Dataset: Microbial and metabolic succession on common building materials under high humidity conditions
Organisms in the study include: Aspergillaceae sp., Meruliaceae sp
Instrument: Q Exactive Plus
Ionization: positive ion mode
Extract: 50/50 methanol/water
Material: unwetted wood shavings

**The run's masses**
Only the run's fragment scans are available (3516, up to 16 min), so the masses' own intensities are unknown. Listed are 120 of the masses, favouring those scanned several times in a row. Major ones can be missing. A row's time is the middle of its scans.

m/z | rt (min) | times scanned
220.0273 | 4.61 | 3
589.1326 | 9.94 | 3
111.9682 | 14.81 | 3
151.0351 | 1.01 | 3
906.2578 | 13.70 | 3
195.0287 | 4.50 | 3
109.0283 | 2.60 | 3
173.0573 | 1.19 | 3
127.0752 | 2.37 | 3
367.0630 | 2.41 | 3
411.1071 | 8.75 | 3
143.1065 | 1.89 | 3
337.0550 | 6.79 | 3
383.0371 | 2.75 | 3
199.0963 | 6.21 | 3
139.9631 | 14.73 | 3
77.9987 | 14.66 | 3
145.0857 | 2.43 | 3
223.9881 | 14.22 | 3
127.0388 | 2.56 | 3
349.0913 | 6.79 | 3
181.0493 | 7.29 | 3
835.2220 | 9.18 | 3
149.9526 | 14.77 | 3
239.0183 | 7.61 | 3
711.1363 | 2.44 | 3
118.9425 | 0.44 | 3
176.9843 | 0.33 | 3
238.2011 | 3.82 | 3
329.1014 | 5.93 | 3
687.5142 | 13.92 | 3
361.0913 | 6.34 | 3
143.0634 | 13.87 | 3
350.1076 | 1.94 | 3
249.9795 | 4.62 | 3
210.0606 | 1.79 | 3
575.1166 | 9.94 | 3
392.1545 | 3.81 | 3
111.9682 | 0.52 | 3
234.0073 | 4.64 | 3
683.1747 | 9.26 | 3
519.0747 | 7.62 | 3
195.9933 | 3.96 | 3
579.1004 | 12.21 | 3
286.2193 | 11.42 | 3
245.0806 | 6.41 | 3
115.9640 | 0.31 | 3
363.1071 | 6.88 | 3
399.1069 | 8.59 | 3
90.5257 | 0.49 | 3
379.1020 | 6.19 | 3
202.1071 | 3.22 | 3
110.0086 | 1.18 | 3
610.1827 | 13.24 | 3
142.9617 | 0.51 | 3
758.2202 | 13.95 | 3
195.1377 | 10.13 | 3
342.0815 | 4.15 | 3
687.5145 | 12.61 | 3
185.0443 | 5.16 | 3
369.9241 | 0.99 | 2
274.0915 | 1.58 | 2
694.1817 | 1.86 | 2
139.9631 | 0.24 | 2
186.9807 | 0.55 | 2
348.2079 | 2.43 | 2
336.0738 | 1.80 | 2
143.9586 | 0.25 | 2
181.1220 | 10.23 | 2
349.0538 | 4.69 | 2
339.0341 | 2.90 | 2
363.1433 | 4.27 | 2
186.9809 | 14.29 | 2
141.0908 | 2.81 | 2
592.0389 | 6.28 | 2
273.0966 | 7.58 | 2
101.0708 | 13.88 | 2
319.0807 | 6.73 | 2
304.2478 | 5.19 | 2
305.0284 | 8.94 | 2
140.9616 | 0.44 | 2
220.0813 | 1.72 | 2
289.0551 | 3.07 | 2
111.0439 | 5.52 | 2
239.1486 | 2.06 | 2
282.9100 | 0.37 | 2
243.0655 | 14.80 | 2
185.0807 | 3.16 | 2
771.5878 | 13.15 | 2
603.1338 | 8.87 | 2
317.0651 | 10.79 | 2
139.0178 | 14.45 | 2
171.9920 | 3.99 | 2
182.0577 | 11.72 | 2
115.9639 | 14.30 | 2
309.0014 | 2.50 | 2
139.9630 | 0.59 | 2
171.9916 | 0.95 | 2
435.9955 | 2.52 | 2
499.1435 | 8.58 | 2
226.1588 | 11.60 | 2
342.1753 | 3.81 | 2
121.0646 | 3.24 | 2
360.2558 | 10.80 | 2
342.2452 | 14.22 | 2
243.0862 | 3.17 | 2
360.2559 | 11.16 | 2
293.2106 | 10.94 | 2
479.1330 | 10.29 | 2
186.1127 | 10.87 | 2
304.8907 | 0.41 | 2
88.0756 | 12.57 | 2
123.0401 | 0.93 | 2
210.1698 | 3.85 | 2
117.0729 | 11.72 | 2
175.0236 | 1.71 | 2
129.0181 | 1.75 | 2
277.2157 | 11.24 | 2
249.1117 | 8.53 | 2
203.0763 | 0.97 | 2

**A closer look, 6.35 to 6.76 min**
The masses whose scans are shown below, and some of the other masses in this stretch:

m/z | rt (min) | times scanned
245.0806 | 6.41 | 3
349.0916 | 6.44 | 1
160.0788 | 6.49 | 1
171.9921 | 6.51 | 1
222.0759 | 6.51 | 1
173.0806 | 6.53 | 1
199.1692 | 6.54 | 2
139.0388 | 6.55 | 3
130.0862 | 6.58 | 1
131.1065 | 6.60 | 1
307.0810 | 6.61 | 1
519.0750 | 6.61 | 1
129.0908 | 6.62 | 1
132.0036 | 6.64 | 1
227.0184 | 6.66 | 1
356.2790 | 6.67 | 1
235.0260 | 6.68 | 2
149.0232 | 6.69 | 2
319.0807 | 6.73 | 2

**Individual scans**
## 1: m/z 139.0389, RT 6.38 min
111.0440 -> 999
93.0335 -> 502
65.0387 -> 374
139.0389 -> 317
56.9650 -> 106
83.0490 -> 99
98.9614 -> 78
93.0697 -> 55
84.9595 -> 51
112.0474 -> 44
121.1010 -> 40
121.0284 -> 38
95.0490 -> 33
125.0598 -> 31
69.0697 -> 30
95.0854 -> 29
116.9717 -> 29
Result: Tentatively 3,4-Dihydroxybenzaldehyde, O=Cc1ccc(O)c(O)c1 (C7H6O3, [M+H]+). (p = 0.60).
Structure candidates for C7H6O3 [M+H]+, most likely first:
- 0.60 3,4-Dihydroxybenzaldehyde, O=Cc1ccc(O)c(O)c1
- 0.06 2,3-Dihydroxybenzaldehyde, O=Cc1cccc(O)c1O
- 0.04 2,5-Dihydroxybenzaldehyde, O=Cc1cc(O)ccc1O
- 0.30 not listed
Peak assignments:
- 139.0389: C7H7O3+ precursor
- 111.0440: C6H7O2+ (loss of CO)
- 93.0335: C6H5O+ (loss of CH2O2)
- 83.0490: C5H7O+ (loss of C2O2)
- 65.0387: C5H5+ (loss of C2H2O3)

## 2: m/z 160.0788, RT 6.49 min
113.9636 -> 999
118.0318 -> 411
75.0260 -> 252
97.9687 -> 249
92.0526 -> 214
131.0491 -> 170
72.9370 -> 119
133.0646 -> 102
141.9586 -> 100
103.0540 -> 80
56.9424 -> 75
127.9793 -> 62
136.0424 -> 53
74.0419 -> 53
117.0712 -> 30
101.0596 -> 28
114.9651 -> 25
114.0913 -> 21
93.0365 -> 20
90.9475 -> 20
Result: Neutral losses: C3H6 to 118.0318.

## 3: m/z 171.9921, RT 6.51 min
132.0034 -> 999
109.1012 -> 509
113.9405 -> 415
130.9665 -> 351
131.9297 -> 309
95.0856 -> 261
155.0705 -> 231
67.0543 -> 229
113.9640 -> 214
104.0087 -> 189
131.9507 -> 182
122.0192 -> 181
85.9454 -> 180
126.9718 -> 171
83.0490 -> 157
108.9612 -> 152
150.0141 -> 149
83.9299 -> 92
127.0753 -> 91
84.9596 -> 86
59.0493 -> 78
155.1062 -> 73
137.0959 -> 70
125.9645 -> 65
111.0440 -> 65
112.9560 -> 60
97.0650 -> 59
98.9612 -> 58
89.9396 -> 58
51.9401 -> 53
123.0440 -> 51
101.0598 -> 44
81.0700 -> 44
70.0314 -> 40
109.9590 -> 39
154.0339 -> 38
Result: Neutral losses: CH3NO to 126.9718.

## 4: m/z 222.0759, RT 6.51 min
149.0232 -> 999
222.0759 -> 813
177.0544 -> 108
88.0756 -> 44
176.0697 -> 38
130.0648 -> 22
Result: Ion formula C11H12NO4+; adduct and structure open. (p = 1.00).
Peak assignments:
- 222.0759: C11H12NO4+ precursor
- 177.0544: C10H9O3+ (loss of CH3NO)
- 149.0232: C8H5O3+ (loss of C3H7NO)

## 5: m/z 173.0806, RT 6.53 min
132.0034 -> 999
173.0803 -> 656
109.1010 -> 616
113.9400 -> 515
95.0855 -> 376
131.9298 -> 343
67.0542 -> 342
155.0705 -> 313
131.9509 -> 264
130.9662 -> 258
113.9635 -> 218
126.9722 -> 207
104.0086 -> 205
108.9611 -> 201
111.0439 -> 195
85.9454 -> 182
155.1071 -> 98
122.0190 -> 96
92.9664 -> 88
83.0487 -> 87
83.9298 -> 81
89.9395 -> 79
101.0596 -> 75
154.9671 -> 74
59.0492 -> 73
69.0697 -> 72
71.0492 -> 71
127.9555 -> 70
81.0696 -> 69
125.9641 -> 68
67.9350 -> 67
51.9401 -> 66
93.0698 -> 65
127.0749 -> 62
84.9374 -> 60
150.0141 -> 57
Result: Ion formula probably C8H13O4+. May be an in-source fragment. Much of the strong signal is not assigned to this ion.

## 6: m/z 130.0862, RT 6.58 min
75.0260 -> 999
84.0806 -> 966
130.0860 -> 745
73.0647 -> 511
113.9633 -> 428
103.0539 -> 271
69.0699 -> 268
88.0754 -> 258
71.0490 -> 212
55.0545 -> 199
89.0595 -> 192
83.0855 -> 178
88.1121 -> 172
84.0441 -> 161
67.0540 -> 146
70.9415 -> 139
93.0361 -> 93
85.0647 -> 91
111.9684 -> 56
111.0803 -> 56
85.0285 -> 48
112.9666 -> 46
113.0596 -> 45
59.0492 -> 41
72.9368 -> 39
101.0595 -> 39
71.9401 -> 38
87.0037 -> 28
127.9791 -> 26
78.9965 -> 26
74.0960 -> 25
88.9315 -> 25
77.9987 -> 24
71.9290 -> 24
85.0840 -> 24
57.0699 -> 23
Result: C6H12NO2+; most likely C6H11NO2 as [M+H]+. No structure assigned. (p = 0.77).
Peak assignments:
- 130.0860: C6H12NO2+ precursor
- 113.0596: C6H9O2+ (loss of NH3)
- 89.0595: C4H9O2+ (loss of C2H3N)
- 88.0754: C4H10NO+ (loss of C2H2O)
- 85.0647: C5H9O+ (loss of CH3NO)
- 85.0285: C4H5O2+ (loss of C2H7N)
- 84.0806: C5H10N+ (loss of CH2O2)
- 84.0441: C4H6NO+ (loss of C2H6O)
- 73.0647: C4H9O+ (loss of C2H3NO)
- 71.0490: C4H7O+ (loss of C2H5NO)
- 69.0699: C5H9+ (loss of CH3NO2)
- 67.0540: C5H7+ (loss of CH5NO2)
- 59.0492: C3H7O+ (loss of C3H5NO)
- 55.0545: C4H7+ (loss of C2H5NO2)

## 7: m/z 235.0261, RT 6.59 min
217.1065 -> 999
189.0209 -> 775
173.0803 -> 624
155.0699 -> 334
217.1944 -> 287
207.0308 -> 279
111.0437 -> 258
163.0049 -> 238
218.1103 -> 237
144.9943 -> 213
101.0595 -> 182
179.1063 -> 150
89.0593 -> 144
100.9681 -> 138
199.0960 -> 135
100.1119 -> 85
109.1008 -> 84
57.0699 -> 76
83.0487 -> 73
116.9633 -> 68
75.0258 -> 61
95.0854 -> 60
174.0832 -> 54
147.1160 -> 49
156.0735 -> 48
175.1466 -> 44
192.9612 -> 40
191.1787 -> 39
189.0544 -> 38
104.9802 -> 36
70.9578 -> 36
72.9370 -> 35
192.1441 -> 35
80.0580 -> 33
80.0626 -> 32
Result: Neutral losses: CO to 207.0308, CH2O2 to 189.0209, SO3 to 155.0699. By mass alone: 101.0595 C5H9O2+, 95.0854 C7H11+, 89.0593 C4H9O2+, 57.0699 C4H9+.

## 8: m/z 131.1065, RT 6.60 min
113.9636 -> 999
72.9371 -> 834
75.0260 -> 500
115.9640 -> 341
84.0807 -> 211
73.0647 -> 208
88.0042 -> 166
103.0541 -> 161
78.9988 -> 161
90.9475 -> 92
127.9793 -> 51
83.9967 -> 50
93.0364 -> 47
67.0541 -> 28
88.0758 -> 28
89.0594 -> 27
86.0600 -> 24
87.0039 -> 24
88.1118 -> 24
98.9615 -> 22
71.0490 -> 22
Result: By mass alone: 84.0807 C5H10N+, 73.0647 C4H9O+. Commonly read as 84.0807 (lysine or pipecolate immonium), though other structures fit.

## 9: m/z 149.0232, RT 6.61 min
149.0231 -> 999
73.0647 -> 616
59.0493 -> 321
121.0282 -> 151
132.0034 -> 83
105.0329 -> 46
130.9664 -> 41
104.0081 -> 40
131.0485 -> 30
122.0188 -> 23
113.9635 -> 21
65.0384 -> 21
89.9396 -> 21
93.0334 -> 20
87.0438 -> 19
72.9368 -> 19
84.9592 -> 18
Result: Ion formula probably C8H5O3+. May be an in-source fragment.

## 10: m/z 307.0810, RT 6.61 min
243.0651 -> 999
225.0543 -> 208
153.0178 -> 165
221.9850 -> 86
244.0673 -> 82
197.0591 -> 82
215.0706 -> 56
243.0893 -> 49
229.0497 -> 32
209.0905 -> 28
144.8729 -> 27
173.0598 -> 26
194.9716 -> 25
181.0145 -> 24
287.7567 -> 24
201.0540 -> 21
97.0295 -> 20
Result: Ion formula C15H15O7+; adduct and structure open. (p = 0.96).
Peak assignments:
- 243.0651: C14H11O4+ (loss of CH2O2 + H2O)
- 225.0543: C14H9O3+
- 215.0706: C13H11O3+ (loss of C2H4O4)
- 197.0591: C13H9O2+
- 153.0178: C7H5O4+

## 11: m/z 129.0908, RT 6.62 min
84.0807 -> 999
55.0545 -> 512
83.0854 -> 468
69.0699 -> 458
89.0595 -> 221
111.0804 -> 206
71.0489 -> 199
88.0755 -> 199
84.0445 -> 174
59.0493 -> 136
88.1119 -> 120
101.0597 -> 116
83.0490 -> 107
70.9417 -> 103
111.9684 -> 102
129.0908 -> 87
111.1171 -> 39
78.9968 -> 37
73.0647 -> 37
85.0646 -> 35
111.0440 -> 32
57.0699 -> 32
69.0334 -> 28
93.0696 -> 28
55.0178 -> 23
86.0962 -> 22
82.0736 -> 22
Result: Neutral losses: H2O to 111.0804, C2H4 to 101.0597, CH2O2 to 83.0854, C2H4O2 to 69.0699. By mass alone: 111.0804 C7H11O+, 101.0597 C5H9O2+, 89.0595 C4H9O2+, 88.0755 C4H10NO+, 84.0807 C5H10N+, 84.0445 C4H6NO+, 83.0854 C6H11+, 83.0490 C5H7O+, 71.0489 C4H7O+, 69.0699 C5H9+, 59.0493 C3H7O+, 55.0545 C4H7+. Commonly read as 89.0595 (polyethylene glycol unit), 84.0807 (lysine or pipecolate immonium), 84.0445 (glutamate or glutamine fragment), though other structures fit.

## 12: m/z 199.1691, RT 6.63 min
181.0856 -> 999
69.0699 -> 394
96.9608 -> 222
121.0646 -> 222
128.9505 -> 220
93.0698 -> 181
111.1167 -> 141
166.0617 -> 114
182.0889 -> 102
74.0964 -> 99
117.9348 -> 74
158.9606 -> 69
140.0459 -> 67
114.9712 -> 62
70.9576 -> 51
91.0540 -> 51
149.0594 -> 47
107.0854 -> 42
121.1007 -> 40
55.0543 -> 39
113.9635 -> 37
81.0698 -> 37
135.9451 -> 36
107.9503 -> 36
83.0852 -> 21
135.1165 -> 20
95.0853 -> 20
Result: C12H23O2+; most likely C12H22O2 as [M+H]+. No structure assigned. Much of the strong signal is not assigned to this ion.

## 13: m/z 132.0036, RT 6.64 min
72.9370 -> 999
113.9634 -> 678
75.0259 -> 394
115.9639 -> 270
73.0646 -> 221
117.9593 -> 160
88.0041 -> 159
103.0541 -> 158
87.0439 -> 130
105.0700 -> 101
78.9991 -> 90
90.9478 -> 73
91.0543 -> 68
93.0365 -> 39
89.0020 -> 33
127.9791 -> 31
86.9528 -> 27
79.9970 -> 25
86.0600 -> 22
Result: No annotation.

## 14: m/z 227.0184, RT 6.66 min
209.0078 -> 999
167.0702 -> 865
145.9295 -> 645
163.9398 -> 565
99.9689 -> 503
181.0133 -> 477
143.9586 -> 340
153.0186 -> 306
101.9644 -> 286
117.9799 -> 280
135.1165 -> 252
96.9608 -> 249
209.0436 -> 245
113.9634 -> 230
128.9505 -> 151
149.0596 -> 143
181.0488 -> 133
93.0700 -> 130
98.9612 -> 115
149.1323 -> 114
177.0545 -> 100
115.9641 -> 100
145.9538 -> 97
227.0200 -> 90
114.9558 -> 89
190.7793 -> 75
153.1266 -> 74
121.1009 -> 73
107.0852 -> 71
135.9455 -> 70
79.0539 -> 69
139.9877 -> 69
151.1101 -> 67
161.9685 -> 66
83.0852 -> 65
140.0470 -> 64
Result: Ion formula probably C9H7O7+. Much of the strong signal is not assigned to this ion.

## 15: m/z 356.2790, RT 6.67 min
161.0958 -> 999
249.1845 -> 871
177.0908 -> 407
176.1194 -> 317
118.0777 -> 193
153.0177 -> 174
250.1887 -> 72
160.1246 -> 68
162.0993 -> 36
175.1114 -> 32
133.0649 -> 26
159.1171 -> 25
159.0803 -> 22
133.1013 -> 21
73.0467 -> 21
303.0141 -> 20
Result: Tentatively 1,4-bis(2-tert-butylperoxypropan-2-yl)benzene, CC(C)(C)OOC(C)(C)c1ccc(C(C)(C)OOC(C)(C)C)cc1 (C20H34O4, [M+NH4]+). (p = 0.57).
Structure candidates for C20H34O4 [M+NH4]+, most likely first:
- 0.57 1,4-bis(2-tert-butylperoxypropan-2-yl)benzene, CC(C)(C)OOC(C)(C)c1ccc(C(C)(C)OOC(C)(C)C)cc1
- 0.43 not listed
Peak assignments:
- 177.0908: C11H13O2+
- 176.1194: C12H16O+•
- 161.0958: C11H13O+
- 118.0777: C9H10+•

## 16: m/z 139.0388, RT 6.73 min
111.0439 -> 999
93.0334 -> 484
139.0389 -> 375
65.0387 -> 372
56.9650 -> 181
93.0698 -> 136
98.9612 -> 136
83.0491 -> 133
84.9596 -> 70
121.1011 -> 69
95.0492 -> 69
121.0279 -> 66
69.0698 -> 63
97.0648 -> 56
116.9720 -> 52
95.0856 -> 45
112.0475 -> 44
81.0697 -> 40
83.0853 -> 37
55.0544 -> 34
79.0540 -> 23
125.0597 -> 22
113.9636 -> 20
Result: Tentatively 3,4-Dihydroxybenzaldehyde, O=Cc1ccc(O)c(O)c1 (C7H6O3, [M+H]+). (p = 0.60).
Structure candidates for C7H6O3 [M+H]+, most likely first:
- 0.60 3,4-Dihydroxybenzaldehyde, O=Cc1ccc(O)c(O)c1
- 0.06 2,3-Dihydroxybenzaldehyde, O=Cc1cccc(O)c1O
- 0.04 2,5-Dihydroxybenzaldehyde, O=Cc1cc(O)ccc1O
- 0.30 not listed
Peak assignments:
- 139.0389: C7H7O3+ precursor
- 121.0279: C7H5O2+ (loss of H2O)
- 111.0439: C6H7O2+ (loss of CO)
- 95.0492: C6H7O+ (loss of CO2)
- 93.0334: C6H5O+ (loss of CH2O2)
- 83.0491: C5H7O+ (loss of C2O2)
- 65.0387: C5H5+ (loss of C2H2O3)

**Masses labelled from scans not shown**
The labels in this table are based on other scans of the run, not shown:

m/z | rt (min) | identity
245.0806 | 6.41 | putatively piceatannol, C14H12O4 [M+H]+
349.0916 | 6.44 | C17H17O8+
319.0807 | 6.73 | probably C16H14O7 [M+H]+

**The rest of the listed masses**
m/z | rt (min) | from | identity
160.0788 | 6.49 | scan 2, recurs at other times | unlabelled (perhaps background, or a peak's tail)
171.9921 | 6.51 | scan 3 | unlabelled
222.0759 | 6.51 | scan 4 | C11H12NO4+
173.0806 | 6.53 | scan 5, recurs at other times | tentatively C8H13O4+ (the spectrum may be mixed) (perhaps background, or a peak's tail)
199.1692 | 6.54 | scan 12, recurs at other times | probably C12H22O2 [M+H]+ (the spectrum may be mixed) (perhaps background, or a peak's tail)
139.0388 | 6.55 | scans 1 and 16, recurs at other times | tentatively 3,4-Dihydroxybenzaldehyde, C7H6O3 [M+H]+ (perhaps background, or a peak's tail)
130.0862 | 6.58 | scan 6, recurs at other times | probably C6H11NO2 [M+H]+ (perhaps background, or a peak's tail)
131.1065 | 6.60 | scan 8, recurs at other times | unlabelled (perhaps background, or a peak's tail)
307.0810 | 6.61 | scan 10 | C15H15O7+
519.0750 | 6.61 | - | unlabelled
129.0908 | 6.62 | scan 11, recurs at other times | unlabelled (perhaps background, or a peak's tail)
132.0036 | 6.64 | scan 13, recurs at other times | unlabelled (perhaps background, or a peak's tail)
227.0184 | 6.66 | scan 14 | tentatively C9H7O7+ (the spectrum may be mixed)
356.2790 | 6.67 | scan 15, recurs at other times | tentatively 1,4-bis(2-tert-butylperoxypropan-2-yl)benzene, C20H34O4 [M+NH4]+, usually a lab contaminant (perhaps background, or a peak's tail)
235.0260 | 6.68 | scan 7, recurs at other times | unlabelled (perhaps background, or a peak's tail)
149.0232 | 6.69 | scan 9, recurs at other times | tentatively C8H5O3+ (perhaps background, or a peak's tail)